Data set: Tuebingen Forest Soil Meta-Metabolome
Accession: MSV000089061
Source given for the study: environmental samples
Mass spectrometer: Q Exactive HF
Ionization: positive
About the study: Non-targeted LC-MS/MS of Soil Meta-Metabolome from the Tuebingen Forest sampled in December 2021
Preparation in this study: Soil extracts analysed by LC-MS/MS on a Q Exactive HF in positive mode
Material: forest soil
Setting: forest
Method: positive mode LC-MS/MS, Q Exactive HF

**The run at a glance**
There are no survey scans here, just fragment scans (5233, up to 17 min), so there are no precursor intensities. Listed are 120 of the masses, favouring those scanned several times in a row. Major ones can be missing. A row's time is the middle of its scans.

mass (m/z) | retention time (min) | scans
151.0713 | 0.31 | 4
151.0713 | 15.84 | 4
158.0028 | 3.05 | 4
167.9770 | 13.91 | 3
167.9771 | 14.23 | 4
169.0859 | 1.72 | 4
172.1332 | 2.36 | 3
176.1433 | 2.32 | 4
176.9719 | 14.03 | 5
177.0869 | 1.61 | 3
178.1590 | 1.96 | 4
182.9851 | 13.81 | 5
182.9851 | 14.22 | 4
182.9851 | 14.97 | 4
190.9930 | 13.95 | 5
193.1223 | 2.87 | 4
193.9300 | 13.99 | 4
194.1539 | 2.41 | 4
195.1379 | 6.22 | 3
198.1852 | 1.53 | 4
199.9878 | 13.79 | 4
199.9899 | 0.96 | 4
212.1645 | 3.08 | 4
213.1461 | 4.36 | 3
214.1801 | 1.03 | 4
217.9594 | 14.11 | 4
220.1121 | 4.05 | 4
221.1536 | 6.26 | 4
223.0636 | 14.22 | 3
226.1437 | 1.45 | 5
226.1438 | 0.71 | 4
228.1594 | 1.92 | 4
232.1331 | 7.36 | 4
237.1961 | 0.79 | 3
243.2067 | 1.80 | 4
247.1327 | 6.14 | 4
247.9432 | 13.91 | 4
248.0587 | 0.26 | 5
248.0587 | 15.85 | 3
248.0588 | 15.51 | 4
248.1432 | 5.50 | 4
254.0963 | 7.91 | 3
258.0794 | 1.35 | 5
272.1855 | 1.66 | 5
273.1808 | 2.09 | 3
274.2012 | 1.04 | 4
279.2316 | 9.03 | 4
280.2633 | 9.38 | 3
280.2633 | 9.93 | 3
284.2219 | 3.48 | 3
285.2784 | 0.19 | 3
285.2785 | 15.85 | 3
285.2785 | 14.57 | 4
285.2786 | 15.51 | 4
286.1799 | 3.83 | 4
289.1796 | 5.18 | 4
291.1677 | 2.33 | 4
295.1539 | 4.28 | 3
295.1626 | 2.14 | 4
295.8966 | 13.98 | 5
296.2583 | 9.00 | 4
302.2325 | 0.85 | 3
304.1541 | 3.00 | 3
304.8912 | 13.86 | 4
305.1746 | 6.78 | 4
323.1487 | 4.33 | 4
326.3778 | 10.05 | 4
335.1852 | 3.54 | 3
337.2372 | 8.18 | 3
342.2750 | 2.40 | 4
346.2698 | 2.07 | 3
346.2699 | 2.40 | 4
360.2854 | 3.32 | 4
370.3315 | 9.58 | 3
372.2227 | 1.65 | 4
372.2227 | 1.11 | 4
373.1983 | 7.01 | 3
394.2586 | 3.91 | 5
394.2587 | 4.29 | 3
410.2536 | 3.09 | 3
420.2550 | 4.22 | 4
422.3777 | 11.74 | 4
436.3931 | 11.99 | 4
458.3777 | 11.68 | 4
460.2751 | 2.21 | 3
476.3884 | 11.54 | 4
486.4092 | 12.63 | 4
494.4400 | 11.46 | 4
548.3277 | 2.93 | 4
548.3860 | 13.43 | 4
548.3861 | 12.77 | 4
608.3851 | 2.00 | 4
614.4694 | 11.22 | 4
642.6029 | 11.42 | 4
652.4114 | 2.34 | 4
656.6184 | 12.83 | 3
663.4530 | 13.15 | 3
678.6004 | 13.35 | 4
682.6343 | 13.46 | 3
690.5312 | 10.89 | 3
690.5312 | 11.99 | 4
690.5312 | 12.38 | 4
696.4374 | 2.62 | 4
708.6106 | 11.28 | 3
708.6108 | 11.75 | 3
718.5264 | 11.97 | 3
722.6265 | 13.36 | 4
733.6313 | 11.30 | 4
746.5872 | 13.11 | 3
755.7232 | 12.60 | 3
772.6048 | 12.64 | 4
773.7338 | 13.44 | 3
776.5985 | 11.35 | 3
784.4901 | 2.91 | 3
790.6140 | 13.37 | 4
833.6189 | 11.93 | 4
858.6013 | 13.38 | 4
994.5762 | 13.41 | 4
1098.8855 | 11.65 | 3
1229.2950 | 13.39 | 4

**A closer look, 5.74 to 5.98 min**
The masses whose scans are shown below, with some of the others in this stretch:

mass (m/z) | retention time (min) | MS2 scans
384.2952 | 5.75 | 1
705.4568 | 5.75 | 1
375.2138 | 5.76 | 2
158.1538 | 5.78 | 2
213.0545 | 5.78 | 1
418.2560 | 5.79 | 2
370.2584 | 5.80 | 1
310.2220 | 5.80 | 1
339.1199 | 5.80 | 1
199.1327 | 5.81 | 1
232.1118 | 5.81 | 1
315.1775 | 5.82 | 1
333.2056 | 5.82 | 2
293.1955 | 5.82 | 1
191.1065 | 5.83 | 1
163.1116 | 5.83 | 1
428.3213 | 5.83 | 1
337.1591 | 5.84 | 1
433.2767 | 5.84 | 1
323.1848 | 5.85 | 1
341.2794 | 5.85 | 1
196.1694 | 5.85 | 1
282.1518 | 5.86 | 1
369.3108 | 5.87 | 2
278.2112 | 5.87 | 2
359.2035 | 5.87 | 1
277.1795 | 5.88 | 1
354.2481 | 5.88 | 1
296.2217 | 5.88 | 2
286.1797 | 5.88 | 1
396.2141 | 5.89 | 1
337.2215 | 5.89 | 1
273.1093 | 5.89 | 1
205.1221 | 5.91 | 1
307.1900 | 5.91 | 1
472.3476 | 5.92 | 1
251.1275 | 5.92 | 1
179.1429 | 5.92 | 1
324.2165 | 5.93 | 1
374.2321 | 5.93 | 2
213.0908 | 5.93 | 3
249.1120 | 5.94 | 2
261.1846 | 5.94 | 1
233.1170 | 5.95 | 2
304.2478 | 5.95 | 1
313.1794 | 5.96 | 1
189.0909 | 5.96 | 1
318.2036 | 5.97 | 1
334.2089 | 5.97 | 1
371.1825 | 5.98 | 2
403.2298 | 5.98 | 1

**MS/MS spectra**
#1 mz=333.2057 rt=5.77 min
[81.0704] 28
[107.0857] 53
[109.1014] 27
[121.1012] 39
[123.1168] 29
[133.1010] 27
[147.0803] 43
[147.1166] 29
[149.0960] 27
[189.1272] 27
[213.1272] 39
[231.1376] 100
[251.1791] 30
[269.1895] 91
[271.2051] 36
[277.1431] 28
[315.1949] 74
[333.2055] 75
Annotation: Likely formula C20H28O4 ([M+H]+, ion C20H29O4+).
Assigned peaks: m/z 333.2055 C20H29O4+ precursor; m/z 277.1431 C16H21O4+ (loss of C4H8); m/z 271.2051 C19H27O+ (loss of CH2O3); m/z 269.1895 C19H25O+ (loss of CH2O2 + H2O); m/z 251.1791 C19H23+; m/z 231.1376 C15H19O2+ (loss of C5H10O2); m/z 213.1272 C15H17O+ (loss of C5H12O3); m/z 189.1272 C13H17O+ (loss of C7H12O3); m/z 149.0960 C10H13O+ (loss of C10H16O3); m/z 147.0803 C10H11O+ (loss of C10H18O3); m/z 123.1168 C9H15+; m/z 109.1014 C8H13+; m/z 107.0857 C8H11+; m/z 81.0704 C6H9+
Candidates for C20H28O4 [M+H]+, with the chance of each: CC(C)(O)c1ccc2c(c1)C(O)CC1C(C)(C(=O)O)CCCC21C, p=0.31; C=CC1(C)CCC2=C(C(=O)CC3C(C)(C(=O)O)CCCC23C)C1O, p=0.16; not listed, p=0.53

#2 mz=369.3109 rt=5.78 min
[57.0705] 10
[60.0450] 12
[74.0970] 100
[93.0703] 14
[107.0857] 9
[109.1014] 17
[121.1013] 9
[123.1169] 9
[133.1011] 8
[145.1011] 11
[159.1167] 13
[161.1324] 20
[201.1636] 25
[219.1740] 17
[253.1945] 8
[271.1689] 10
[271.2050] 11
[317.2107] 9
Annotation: Tentative formulas, best first: C21H41N2O3+ 0.65. If C21H41N2O3+: fragments: 201.1636 C15H21+, 161.1324 C12H17+, 123.1169 C9H15+, 109.1014 C8H13+, 107.0857 C8H11+, 93.0703 C7H9+, 74.0970 C4H12N+, 60.0450 C2H6NO+, 57.0705 C4H9+.

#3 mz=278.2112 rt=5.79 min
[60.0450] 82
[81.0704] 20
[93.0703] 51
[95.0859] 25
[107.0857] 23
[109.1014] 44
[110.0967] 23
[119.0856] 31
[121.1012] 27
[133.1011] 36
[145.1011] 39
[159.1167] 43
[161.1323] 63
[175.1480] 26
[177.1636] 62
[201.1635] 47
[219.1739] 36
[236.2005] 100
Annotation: Likely formula C17H27NO2 ([M+H]+, ion C17H28NO2+).
Assigned peaks: m/z 236.2005 C15H26NO+ (loss of C2H2O); m/z 219.1739 C15H23O+ (loss of C2H5NO); m/z 201.1635 C15H21+ (loss of C2H7NO2); m/z 177.1636 C13H21+ (loss of C4H7NO2); m/z 175.1480 C13H19+ (loss of C4H9NO2); m/z 161.1323 C12H17+ (loss of C5H11NO2); m/z 119.0856 C9H11+ (loss of C8H17NO2); m/z 110.0967 C7H12N+ (loss of C10H16O2); m/z 109.1014 C8H13+ (loss of C9H15NO2); m/z 107.0857 C8H11+ (loss of C9H17NO2); m/z 95.0859 C7H11+ (loss of C10H17NO2); m/z 93.0703 C7H9+ (loss of C10H19NO2); m/z 81.0704 C6H9+ (loss of C11H19NO2); m/z 60.0450 C2H6NO+

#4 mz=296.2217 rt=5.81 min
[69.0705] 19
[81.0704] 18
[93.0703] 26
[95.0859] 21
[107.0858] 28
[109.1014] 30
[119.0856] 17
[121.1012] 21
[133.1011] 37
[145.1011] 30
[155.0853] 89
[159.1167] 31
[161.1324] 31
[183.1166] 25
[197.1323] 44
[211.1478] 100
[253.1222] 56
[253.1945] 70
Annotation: Composition C17H30NO3+; not identified further.
Assigned peaks: m/z 211.1478 C16H19+; m/z 197.1323 C15H17+; m/z 183.1166 C14H15+; m/z 161.1324 C12H17+ (loss of C5H13NO3); m/z 155.0853 C12H11+; m/z 119.0856 C9H11+ (loss of C8H19NO3); m/z 109.1014 C8H13+ (loss of C9H17NO3); m/z 107.0858 C8H11+ (loss of C9H19NO3); m/z 95.0859 C7H11+; m/z 93.0703 C7H9+; m/z 81.0704 C6H9+; m/z 69.0705 C5H9+

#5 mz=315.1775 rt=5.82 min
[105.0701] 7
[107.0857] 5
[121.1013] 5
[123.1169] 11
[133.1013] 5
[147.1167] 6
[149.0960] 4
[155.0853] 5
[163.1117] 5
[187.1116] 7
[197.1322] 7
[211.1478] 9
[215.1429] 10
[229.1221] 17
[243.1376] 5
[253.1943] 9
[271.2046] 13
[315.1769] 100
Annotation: Likely formula C14H28O6 ([M+Na]+, ion C14H28NaO6+). Another ion of the same compound would help confirm this.
Assigned peaks: m/z 315.1769 C14H28NaO6+ precursor; m/z 187.1116 C13H15O+; m/z 163.1117 C11H15O+; m/z 155.0853 C12H11+; m/z 149.0960 C10H13O+; m/z 123.1169 C9H15+; m/z 107.0857 C8H11+; m/z 105.0701 C8H9+

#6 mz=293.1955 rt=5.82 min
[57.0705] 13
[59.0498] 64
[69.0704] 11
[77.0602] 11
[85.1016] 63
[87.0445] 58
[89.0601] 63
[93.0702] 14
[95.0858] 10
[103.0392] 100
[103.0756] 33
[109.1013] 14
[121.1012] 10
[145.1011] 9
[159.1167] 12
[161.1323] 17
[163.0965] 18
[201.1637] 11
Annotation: Appears at about the same time as scan 5, and together they fit one molecule, C14H28O6, as [M+Na]+ there and [M+H]+ here. So this ion is probably C14H29O6+.
Assigned peaks: m/z 163.0965 C7H15O4+ (loss of C7H14O2); m/z 161.1323 C12H17+; m/z 109.1013 C8H13+; m/z 103.0756 C5H11O2+ (loss of C9H18O4); m/z 103.0392 C4H7O3+ (loss of C10H22O3); m/z 95.0858 C7H11+; m/z 93.0702 C7H9+; m/z 89.0601 C4H9O2+; m/z 87.0445 C4H7O2+; m/z 85.1016 C6H13+; m/z 77.0602 C3H9O2+; m/z 69.0704 C5H9+; m/z 59.0498 C3H7O+; m/z 57.0705 C4H9+

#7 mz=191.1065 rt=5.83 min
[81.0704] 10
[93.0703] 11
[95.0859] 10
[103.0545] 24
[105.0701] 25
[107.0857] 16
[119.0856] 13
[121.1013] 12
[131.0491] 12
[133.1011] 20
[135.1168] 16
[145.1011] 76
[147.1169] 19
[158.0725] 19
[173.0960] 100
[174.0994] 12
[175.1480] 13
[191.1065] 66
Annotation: Composition C12H15O2+; not identified further.
Assigned peaks: m/z 191.1065 C12H15O2+ precursor; m/z 173.0960 C12H13O+ (loss of H2O); m/z 158.0725 C11H10O+•; m/z 135.1168 C10H15+ (loss of C2O2); m/z 131.0491 C9H7O+ (loss of C3H8O); m/z 119.0856 C9H11+ (loss of C3H4O2); m/z 107.0857 C8H11+ (loss of C4H4O2); m/z 105.0701 C8H9+ (loss of C4H6O2); m/z 103.0545 C8H7+ (loss of C4H8O2); m/z 95.0859 C7H11+ (loss of C5H4O2); m/z 93.0703 C7H9+ (loss of C5H6O2); m/z 81.0704 C6H9+ (loss of C6H6O2)

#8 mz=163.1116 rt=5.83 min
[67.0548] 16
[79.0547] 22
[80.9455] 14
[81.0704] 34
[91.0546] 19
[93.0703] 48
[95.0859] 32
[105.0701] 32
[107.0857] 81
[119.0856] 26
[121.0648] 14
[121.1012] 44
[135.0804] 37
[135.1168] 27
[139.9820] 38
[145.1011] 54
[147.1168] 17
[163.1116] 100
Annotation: Composition C11H15O+; not identified further.
Assigned peaks: m/z 163.1116 C11H15O+ precursor; m/z 135.1168 C10H15+ (loss of CO); m/z 135.0804 C9H11O+ (loss of C2H4); m/z 121.0648 C8H9O+ (loss of C3H6); m/z 119.0856 C9H11+ (loss of C2H4O); m/z 107.0857 C8H11+ (loss of C3H4O); m/z 105.0701 C8H9+ (loss of C3H6O); m/z 95.0859 C7H11+ (loss of C4H4O); m/z 93.0703 C7H9+ (loss of C4H6O); m/z 91.0546 C7H7+ (loss of C4H8O); m/z 81.0704 C6H9+ (loss of C5H6O); m/z 79.0547 C6H7+ (loss of C5H8O); m/z 67.0548 C5H7+ (loss of C6H8O)

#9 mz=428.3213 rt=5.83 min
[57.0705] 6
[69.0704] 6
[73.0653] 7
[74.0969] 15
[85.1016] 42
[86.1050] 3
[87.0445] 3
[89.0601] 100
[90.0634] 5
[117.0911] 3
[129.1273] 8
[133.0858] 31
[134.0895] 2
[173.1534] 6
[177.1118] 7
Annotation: Likely formula C20H42O8 ([M+NH4]+, ion C20H46NO8+).
Assigned peaks: m/z 177.1118 C8H17O4+; m/z 173.1534 C10H21O2+; m/z 129.1273 C8H17O+; m/z 89.0601 C4H9O2+; m/z 85.1016 C6H13+; m/z 73.0653 C4H9O+; m/z 69.0704 C5H9+; m/z 57.0705 C4H9+
Candidates for C20H42O8 [M+NH4]+, with the chance of each: CCCCCCOCCOCCOCCOCCOCCOCCOCCO, p=0.47; CCC(C)CCOCCOCCOCCOCCOCCOCCOCCO, p=0.12; not listed, p=0.41

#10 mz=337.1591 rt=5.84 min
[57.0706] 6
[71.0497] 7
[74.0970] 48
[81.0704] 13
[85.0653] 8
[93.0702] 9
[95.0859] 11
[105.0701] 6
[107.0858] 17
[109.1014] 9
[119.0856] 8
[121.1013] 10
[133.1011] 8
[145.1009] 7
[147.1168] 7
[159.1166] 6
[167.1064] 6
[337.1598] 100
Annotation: Appears at about the same time as scan 5, and the two masses fit one molecule, C14H28O6, as [M+Na]+ there and [M+2Na-H]+ here. Without that clue: By mass alone: 119.0856 C9H11+, 109.1014 C8H13+, 107.0858 C8H11+, 105.0701 C8H9+, 95.0859 C7H11+, 93.0702 C7H9+, 85.0653 C5H9O+, 81.0704 C6H9+, 74.0970 C4H12N+, 71.0497 C4H7O+.

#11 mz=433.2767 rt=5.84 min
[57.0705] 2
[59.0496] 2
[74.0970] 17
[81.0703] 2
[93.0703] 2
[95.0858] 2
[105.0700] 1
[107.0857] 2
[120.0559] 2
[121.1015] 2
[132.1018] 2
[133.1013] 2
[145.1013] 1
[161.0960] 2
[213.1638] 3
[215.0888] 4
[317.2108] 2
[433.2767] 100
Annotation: Appears at about the same time as scan 9, and the two masses fit one molecule, C20H42O8, as [M+NH4]+ there and [M+Na]+ here. The ion is then C20H42NaO8+.
Assigned peaks: m/z 433.2767 C20H42NaO8+ precursor; m/z 215.0888 C8H16NaO5+; m/z 213.1638 C16H21+; m/z 161.0960 C11H13O+; m/z 107.0857 C8H11+; m/z 105.0700 C8H9+; m/z 95.0858 C7H11+; m/z 93.0703 C7H9+; m/z 81.0703 C6H9+; m/z 59.0496 C3H7O+; m/z 57.0705 C4H9+

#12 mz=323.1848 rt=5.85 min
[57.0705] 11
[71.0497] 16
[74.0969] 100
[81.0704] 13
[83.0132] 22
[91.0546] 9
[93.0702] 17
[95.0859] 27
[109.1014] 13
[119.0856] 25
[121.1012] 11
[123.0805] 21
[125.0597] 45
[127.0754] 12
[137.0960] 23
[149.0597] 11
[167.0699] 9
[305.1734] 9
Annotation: Best ion formula, uncertain: C18H27O5+.
Assigned peaks: m/z 167.0699 C9H11O3+ (loss of C9H16O2); m/z 149.0597 C9H9O2+ (loss of C9H18O3); m/z 137.0960 C9H13O+ (loss of C9H14O4); m/z 127.0754 C7H11O2+ (loss of C11H16O3); m/z 125.0597 C7H9O2+ (loss of C11H18O3); m/z 123.0805 C8H11O+; m/z 119.0856 C9H11+; m/z 109.1014 C8H13+; m/z 95.0859 C7H11+; m/z 93.0702 C7H9+; m/z 91.0546 C7H7+; m/z 83.0132 C4H3O2+; m/z 81.0704 C6H9+; m/z 71.0497 C4H7O+; m/z 57.0705 C4H9+

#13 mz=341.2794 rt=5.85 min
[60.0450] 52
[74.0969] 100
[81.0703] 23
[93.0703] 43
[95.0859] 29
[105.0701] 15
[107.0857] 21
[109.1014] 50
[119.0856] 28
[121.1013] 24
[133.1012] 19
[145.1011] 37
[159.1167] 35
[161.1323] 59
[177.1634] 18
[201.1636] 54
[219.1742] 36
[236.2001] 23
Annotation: By mass alone: 161.1323 C12H17+, 119.0856 C9H11+, 109.1014 C8H13+, 107.0857 C8H11+, 105.0701 C8H9+, 95.0859 C7H11+, 93.0703 C7H9+, 81.0703 C6H9+, 74.0969 C4H12N+. Tentative formulas, best first: C19H37N2O3+ 0.42.

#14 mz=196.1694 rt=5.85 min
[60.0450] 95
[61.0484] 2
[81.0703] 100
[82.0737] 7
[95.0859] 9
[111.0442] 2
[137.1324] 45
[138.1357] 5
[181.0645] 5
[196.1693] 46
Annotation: Likely formula C12H21NO ([M+H]+, ion C12H22NO+).
Assigned peaks: m/z 196.1693 C12H22NO+ precursor; m/z 137.1324 C10H17+ (loss of C2H5NO); m/z 95.0859 C7H11+ (loss of C5H11NO); m/z 81.0703 C6H9+ (loss of C6H13NO); m/z 60.0450 C2H6NO+ (loss of C10H16)
Candidates for C12H21NO [M+H]+, with the chance of each: N-(2,3,3-trimethyl-2-bicyclo[2.2.1]heptanyl)acetamide, CC(=O)NC1(C)C2CCC(C2)C1(C)C, p=0.33; N-[2-(4-methylcyclohex-3-en-1-yl)propan-2-yl]acetamide, CC(=O)NC(C)(C)C1CC=C(C)CC1, p=0.07; N-(1,3,3-trimethyl-2-bicyclo[2.2.1]heptanyl)acetamide, CC(=O)NC1C2(C)CCC(C2)C1(C)C, p=0.05; N-(1,7,7-trimethyl-2-bicyclo[2.2.1]heptanyl)acetamide, CC(=O)NC1CC2CCC1(C)C2(C)C, p=0.05; CC(=O)NC12CCC(C1)C(C)(C)C2C, p=0.04; not listed, p=0.46

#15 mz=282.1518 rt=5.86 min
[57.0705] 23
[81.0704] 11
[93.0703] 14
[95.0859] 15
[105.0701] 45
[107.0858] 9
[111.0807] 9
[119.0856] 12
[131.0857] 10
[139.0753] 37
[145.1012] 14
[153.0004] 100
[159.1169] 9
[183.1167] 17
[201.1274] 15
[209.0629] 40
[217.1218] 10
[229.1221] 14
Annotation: Best ion formula, uncertain: C15H24NO2S+.
Assigned peaks: m/z 217.1218 C14H17O2+; m/z 209.0629 C11H13O2S+ (loss of C4H11N); m/z 201.1274 C14H17O+; m/z 183.1167 C14H15+; m/z 153.0004 C7H5O2S+ (loss of C8H19N); m/z 139.0753 C8H11O2+ (loss of C7H13NS); m/z 119.0856 C9H11+ (loss of C6H13NO2S); m/z 111.0807 C7H11O+ (loss of C8H13NOS); m/z 107.0858 C8H11+ (loss of C7H13NO2S); m/z 105.0701 C8H9+ (loss of C7H15NO2S); m/z 95.0859 C7H11+ (loss of C8H13NO2S); m/z 93.0703 C7H9+ (loss of C8H15NO2S); m/z 81.0704 C6H9+; m/z 57.0705 C4H9+

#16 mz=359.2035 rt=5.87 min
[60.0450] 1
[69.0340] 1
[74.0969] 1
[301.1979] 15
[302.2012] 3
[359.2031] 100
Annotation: Best ion formula, uncertain: C16H32NaO7+.

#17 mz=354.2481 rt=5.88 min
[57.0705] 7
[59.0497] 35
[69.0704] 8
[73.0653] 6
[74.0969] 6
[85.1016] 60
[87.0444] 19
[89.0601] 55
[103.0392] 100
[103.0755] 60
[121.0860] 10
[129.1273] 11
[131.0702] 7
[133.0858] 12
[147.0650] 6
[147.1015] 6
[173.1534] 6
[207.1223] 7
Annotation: Likely formula C16H32O7 ([M+NH4]+, ion C16H36NO7+). Likely class: Carboxylic acids and derivatives.
Assigned peaks: m/z 207.1223 C9H19O5+ (loss of C7H17NO2); m/z 173.1534 C10H21O2+ (loss of C6H15NO5); m/z 147.1015 C7H15O3+; m/z 147.0650 C6H11O4+; m/z 131.0702 C6H11O3+; m/z 129.1273 C8H17O+; m/z 103.0755 C5H11O2+; m/z 103.0392 C4H7O3+; m/z 89.0601 C4H9O2+; m/z 87.0444 C4H7O2+; m/z 85.1016 C6H13+; m/z 73.0653 C4H9O+; m/z 69.0704 C5H9+; m/z 59.0497 C3H7O+; m/z 57.0705 C4H9+
Candidates for C16H32O7 [M+NH4]+, with the chance of each: 2-[2-[2-[2-(2-hexoxyethoxy)ethoxy]ethoxy]ethoxy]acetic acid, CCCCCCOCCOCCOCCOCCOCC(=O)O, p=0.43; not listed, p=0.57

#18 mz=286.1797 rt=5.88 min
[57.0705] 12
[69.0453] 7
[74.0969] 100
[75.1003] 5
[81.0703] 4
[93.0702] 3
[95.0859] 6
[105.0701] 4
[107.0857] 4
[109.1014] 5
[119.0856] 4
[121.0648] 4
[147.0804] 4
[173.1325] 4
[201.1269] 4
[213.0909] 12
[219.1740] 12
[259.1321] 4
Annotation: Best ion formula, uncertain: C18H24NO2+.
Assigned peaks: m/z 219.1740 C15H23O+ (loss of C3HNO); m/z 213.0909 C14H13O2+ (loss of C4H11N); m/z 201.1269 C14H17O+ (loss of C4H7NO); m/z 173.1325 C13H17+ (loss of C5H7NO2); m/z 121.0648 C8H9O+ (loss of C10H15NO); m/z 119.0856 C9H11+ (loss of C9H13NO2); m/z 109.1014 C8H13+ (loss of C10H11NO2); m/z 107.0857 C8H11+ (loss of C10H13NO2); m/z 105.0701 C8H9+ (loss of C10H15NO2); m/z 95.0859 C7H11+ (loss of C11H13NO2); m/z 81.0703 C6H9+; m/z 74.0969 C4H12N+; m/z 57.0705 C4H9+

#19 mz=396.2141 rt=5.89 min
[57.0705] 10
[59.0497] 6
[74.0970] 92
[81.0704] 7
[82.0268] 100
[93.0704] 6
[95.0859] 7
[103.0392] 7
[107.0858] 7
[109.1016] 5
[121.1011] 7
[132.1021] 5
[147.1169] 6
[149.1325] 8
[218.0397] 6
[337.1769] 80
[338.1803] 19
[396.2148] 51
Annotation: Likely formula C22H31NO4 ([M+Na]+, ion C22H31NNaO4+).
Assigned peaks: m/z 396.2148 C22H31NNaO4+ precursor; m/z 337.1769 C20H26NaO3+ (loss of C2H5NO); m/z 149.1325 C11H17+; m/z 132.1021 C6H14NO2+; m/z 109.1016 C8H13+; m/z 107.0858 C8H11+; m/z 103.0392 C4H7O3+; m/z 95.0859 C7H11+; m/z 93.0704 C7H9+; m/z 82.0268 C2H5NNaO+; m/z 81.0704 C6H9+; m/z 74.0970 C4H12N+; m/z 59.0497 C3H7O+; m/z 57.0705 C4H9+

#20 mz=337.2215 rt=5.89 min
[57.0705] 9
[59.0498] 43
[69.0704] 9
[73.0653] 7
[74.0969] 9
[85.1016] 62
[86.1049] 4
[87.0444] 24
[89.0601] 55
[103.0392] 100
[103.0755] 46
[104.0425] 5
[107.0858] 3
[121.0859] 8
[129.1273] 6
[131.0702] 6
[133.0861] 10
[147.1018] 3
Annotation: Elutes with scan 17, and the two masses fit one molecule, C16H32O7, as [M+NH4]+ there and [M+H]+ here. That would make the ion C16H33O7+.
Assigned peaks: m/z 131.0702 C6H11O3+; m/z 129.1273 C8H17O+; m/z 103.0755 C5H11O2+; m/z 103.0392 C4H7O3+; m/z 89.0601 C4H9O2+; m/z 87.0444 C4H7O2+; m/z 85.1016 C6H13+; m/z 73.0653 C4H9O+; m/z 69.0704 C5H9+; m/z 59.0498 C3H7O+; m/z 57.0705 C4H9+
Candidates for C16H32O7 [M+H]+, with the chance of each: 2-[2-[2-[2-(2-hexoxyethoxy)ethoxy]ethoxy]ethoxy]acetic acid, CCCCCCOCCOCCOCCOCCOCC(=O)O, p=0.29; not listed, p=0.71

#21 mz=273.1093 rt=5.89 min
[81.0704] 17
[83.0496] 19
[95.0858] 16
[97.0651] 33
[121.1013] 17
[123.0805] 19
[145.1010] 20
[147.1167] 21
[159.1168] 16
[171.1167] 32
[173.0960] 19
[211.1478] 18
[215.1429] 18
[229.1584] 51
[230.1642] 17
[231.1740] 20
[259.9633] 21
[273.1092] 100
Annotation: Best ion formula, uncertain: C14H18NaO4+. Another ion of the same compound would help confirm this.
Assigned peaks: m/z 273.1092 C14H18NaO4+ precursor; m/z 173.0960 C12H13O+ (loss of C2H5NaO3); m/z 171.1167 C13H15+ (loss of CH3NaO4); m/z 123.0805 C8H11O+ (loss of C6H7NaO3); m/z 97.0651 C6H9O+ (loss of C8H9NaO3); m/z 95.0858 C7H11+ (loss of C7H7NaO4); m/z 83.0496 C5H7O+ (loss of C9H11NaO3); m/z 81.0704 C6H9+ (loss of C8H9NaO4)

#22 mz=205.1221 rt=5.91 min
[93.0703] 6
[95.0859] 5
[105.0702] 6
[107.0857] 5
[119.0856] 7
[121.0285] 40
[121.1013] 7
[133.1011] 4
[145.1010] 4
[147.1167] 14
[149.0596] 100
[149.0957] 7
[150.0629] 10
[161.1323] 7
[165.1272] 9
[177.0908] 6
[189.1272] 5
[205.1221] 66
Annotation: Composition C13H17O2+; not identified further. May be an in-source fragment.
Assigned peaks: m/z 205.1221 C13H17O2+ precursor; m/z 177.0908 C11H13O2+ (loss of C2H4); m/z 161.1323 C12H17+ (loss of CO2); m/z 149.0957 C10H13O+ (loss of C3H4O); m/z 149.0596 C9H9O2+ (loss of C4H8); m/z 121.0285 C7H5O2+ (loss of C6H12); m/z 119.0856 C9H11+ (loss of C4H6O2); m/z 107.0857 C8H11+ (loss of C5H6O2); m/z 105.0702 C8H9+ (loss of C5H8O2); m/z 95.0859 C7H11+ (loss of C6H6O2); m/z 93.0703 C7H9+ (loss of C6H8O2)

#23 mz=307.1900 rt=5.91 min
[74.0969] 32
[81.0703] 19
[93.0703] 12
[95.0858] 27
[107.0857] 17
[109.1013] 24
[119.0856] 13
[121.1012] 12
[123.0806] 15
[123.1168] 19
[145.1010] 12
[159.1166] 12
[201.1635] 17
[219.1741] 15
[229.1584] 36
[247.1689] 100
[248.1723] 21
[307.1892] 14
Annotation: Likely formula C18H26O4 ([M+H]+, ion C18H27O4+).
Assigned peaks: m/z 307.1892 C18H27O4+ precursor; m/z 247.1689 C16H23O2+ (loss of C2H4O2); m/z 229.1584 C16H21O+ (loss of C2H6O3); m/z 219.1741 C15H23O+ (loss of C3H4O3); m/z 201.1635 C15H21+ (loss of C3H6O4); m/z 123.1168 C9H15+ (loss of C9H12O4); m/z 123.0806 C8H11O+ (loss of C10H16O3); m/z 119.0856 C9H11+ (loss of C9H16O4); m/z 109.1013 C8H13+ (loss of C10H14O4); m/z 107.0857 C8H11+; m/z 95.0858 C7H11+; m/z 93.0703 C7H9+; m/z 81.0703 C6H9+
Candidates for C18H26O4 [M+H]+, with the chance of each: CC(=O)OC1C(=O)C2(C)C(C)=CCCC2C(C)(CC=O)C1C, p=0.14; CC(=O)OC1CC2(C)OC3C=C(C)CCC3(C)C1(C)C21CO1, p=0.04; CC(=O)OC1CCC2(C)C3(C)CCC(C)=CC3OC1C21CO1, p=0.04; CC(=O)OCC1=CCC(C)(C)C(=O)C(C)CC(C)=CC(=O)C1, p=0.03; CC(=O)OC1CCC2(C)C3=CC(=O)OC3(C)CCC2C1(C)C, p=0.03; not listed, p=0.72

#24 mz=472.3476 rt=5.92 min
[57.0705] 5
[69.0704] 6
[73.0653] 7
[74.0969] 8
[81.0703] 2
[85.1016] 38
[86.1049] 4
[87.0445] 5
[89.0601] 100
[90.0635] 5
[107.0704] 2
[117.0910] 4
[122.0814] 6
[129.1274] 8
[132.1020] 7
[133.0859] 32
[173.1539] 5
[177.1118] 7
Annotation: Tentatively CCCCCCOCCOCCOCCOCCOCCOCCOCCOCCO (C22H46O9, [M+NH4]+). Likely class: Organooxygen compounds.
Assigned peaks: m/z 177.1118 C8H17O4+; m/z 173.1539 C10H21O2+; m/z 129.1274 C8H17O+; m/z 117.0910 C6H13O2+; m/z 89.0601 C4H9O2+; m/z 87.0445 C4H7O2+; m/z 85.1016 C6H13+; m/z 73.0653 C4H9O+; m/z 69.0704 C5H9+; m/z 57.0705 C4H9+
Candidates for C22H46O9 [M+NH4]+, with the chance of each: CCCCCCOCCOCCOCCOCCOCCOCCOCCOCCO, p=0.57; CCC(C)CCOCCOCCOCCOCCOCCOCCOCCOCCO, p=0.08; not listed, p=0.35

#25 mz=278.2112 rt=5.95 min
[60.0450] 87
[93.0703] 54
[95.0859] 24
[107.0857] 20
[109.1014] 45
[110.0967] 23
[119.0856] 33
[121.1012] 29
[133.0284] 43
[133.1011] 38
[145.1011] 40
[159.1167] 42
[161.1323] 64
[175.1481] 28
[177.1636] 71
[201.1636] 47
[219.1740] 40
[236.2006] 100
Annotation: Likely formula C17H27NO2 ([M+H]+, ion C17H28NO2+).
Assigned peaks: m/z 236.2006 C15H26NO+ (loss of C2H2O); m/z 219.1740 C15H23O+ (loss of C2H5NO); m/z 201.1636 C15H21+ (loss of C2H7NO2); m/z 177.1636 C13H21+ (loss of C4H7NO2); m/z 175.1481 C13H19+ (loss of C4H9NO2); m/z 161.1323 C12H17+ (loss of C5H11NO2); m/z 133.0284 C8H5O2+; m/z 119.0856 C9H11+ (loss of C8H17NO2); m/z 110.0967 C7H12N+ (loss of C10H16O2); m/z 109.1014 C8H13+ (loss of C9H15NO2); m/z 107.0857 C8H11+ (loss of C9H17NO2); m/z 95.0859 C7H11+ (loss of C10H17NO2); m/z 93.0703 C7H9+ (loss of C10H19NO2); m/z 60.0450 C2H6NO+

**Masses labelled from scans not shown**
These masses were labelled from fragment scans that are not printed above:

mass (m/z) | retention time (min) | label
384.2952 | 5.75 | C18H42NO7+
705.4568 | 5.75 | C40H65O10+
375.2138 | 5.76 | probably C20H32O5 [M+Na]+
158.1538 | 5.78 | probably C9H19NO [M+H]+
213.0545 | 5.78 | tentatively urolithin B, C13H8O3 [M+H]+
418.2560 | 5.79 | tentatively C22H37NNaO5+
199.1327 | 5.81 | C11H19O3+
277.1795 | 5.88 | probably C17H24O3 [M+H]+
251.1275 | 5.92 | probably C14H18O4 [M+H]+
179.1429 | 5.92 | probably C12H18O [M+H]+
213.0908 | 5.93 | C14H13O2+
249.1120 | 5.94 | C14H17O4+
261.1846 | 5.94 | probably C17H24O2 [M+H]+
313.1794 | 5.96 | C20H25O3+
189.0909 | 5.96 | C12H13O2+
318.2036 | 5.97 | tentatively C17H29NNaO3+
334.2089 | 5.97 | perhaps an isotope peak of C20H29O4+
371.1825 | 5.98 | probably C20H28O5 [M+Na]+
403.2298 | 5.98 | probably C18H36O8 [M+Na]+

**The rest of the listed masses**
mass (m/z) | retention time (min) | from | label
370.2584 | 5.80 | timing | probably [M+NH4]+ of the molecule that gives 375.2138 (C20H32O5)
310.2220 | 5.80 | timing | probably [M+NH4]+ of the molecule that gives 293.1955 (C14H28O6)
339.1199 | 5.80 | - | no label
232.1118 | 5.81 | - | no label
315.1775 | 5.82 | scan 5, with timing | probably [M+Na]+ of the molecule that gives 293.1955 (C14H28O6)
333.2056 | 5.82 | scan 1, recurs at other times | probably C20H28O4 [M+H]+ (perhaps background, or a peak's tail)
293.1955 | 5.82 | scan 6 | probably C14H28O6 [M+H]+
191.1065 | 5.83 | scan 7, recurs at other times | C12H15O2+ (perhaps background, or a peak's tail)
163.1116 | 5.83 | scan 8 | C11H15O+
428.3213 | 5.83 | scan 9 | probably C20H42O8 [M+NH4]+
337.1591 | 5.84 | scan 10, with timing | probably [M+2Na-H]+ of the molecule that gives 293.1955 (C14H28O6)
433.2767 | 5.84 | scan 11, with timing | probably [M+Na]+ of the molecule that gives 428.3213 (C20H42O8)
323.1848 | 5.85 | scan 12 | tentatively C18H27O5+
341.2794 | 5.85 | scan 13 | no label
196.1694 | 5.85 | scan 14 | probably C12H21NO [M+H]+
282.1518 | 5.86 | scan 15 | tentatively C15H24NO2S+
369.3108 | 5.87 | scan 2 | no label
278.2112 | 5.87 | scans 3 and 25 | probably C17H27NO2 [M+H]+
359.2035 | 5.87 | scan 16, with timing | probably [M+Na]+ of the molecule that gives 337.2215 (C16H32O7)
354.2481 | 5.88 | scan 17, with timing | probably [M+NH4]+ of the molecule that gives 337.2215 (C16H32O7)
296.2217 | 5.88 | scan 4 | C17H30NO3+
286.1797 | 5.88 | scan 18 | tentatively C18H24NO2+
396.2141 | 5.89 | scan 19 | probably C22H31NO4 [M+Na]+
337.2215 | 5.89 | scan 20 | probably C16H32O7 [M+H]+
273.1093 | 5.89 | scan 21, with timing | probably [M+Na]+ of the molecule that gives 251.1275 (C14H18O4)
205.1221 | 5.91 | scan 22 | probably C13H17O2+
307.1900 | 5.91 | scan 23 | probably C18H26O4 [M+H]+
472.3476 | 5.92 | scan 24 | tentatively CCCCCCOCCOCCOCCOCCOCCOCCOCCOCCO, C22H46O9 [M+NH4]+, usually a lab contaminant
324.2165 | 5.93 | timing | probably [M+NH4]+ of the molecule that gives 307.1900 (C18H26O4)
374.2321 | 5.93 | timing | probably [M+H]+ of the molecule that gives 396.2141 (C22H31NO4)
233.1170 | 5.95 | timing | probably [M+H-H2O]+ of the molecule that gives 251.1275 (C14H18O4)
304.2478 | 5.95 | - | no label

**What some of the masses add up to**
- At 5.76 min, 2 masses probably come from one molecule, C20H32O5: 375.2138 [M+Na]+ and 370.2584 [M+NH4]+.
- At 5.82 min, 4 masses probably come from one molecule, C14H28O6: 293.1955 [M+H]+, 315.1775 [M+Na]+, 310.2220 [M+NH4]+ and 337.1591 [M+2Na-H]+.
- At 5.83 min, 2 masses probably come from one molecule, C20H42O8: 428.3213 [M+NH4]+ and 433.2767 [M+Na]+.
- At 5.89 min, 2 masses probably come from one molecule, C22H31NO4: 396.2141 [M+Na]+ and 374.2321 [M+H]+.
- At 5.89 min, 3 masses probably come from one molecule, C16H32O7: 337.2215 [M+H]+, 359.2035 [M+Na]+ and 354.2481 [M+NH4]+.
- At 5.91 min, 2 masses probably come from one molecule, C18H26O4: 307.1900 [M+H]+ and 324.2165 [M+NH4]+.
- At 5.92 min, 3 masses probably come from one molecule, C14H18O4: 251.1275 [M+H]+, 273.1093 [M+Na]+ and 233.1170 [M+H-H2O]+.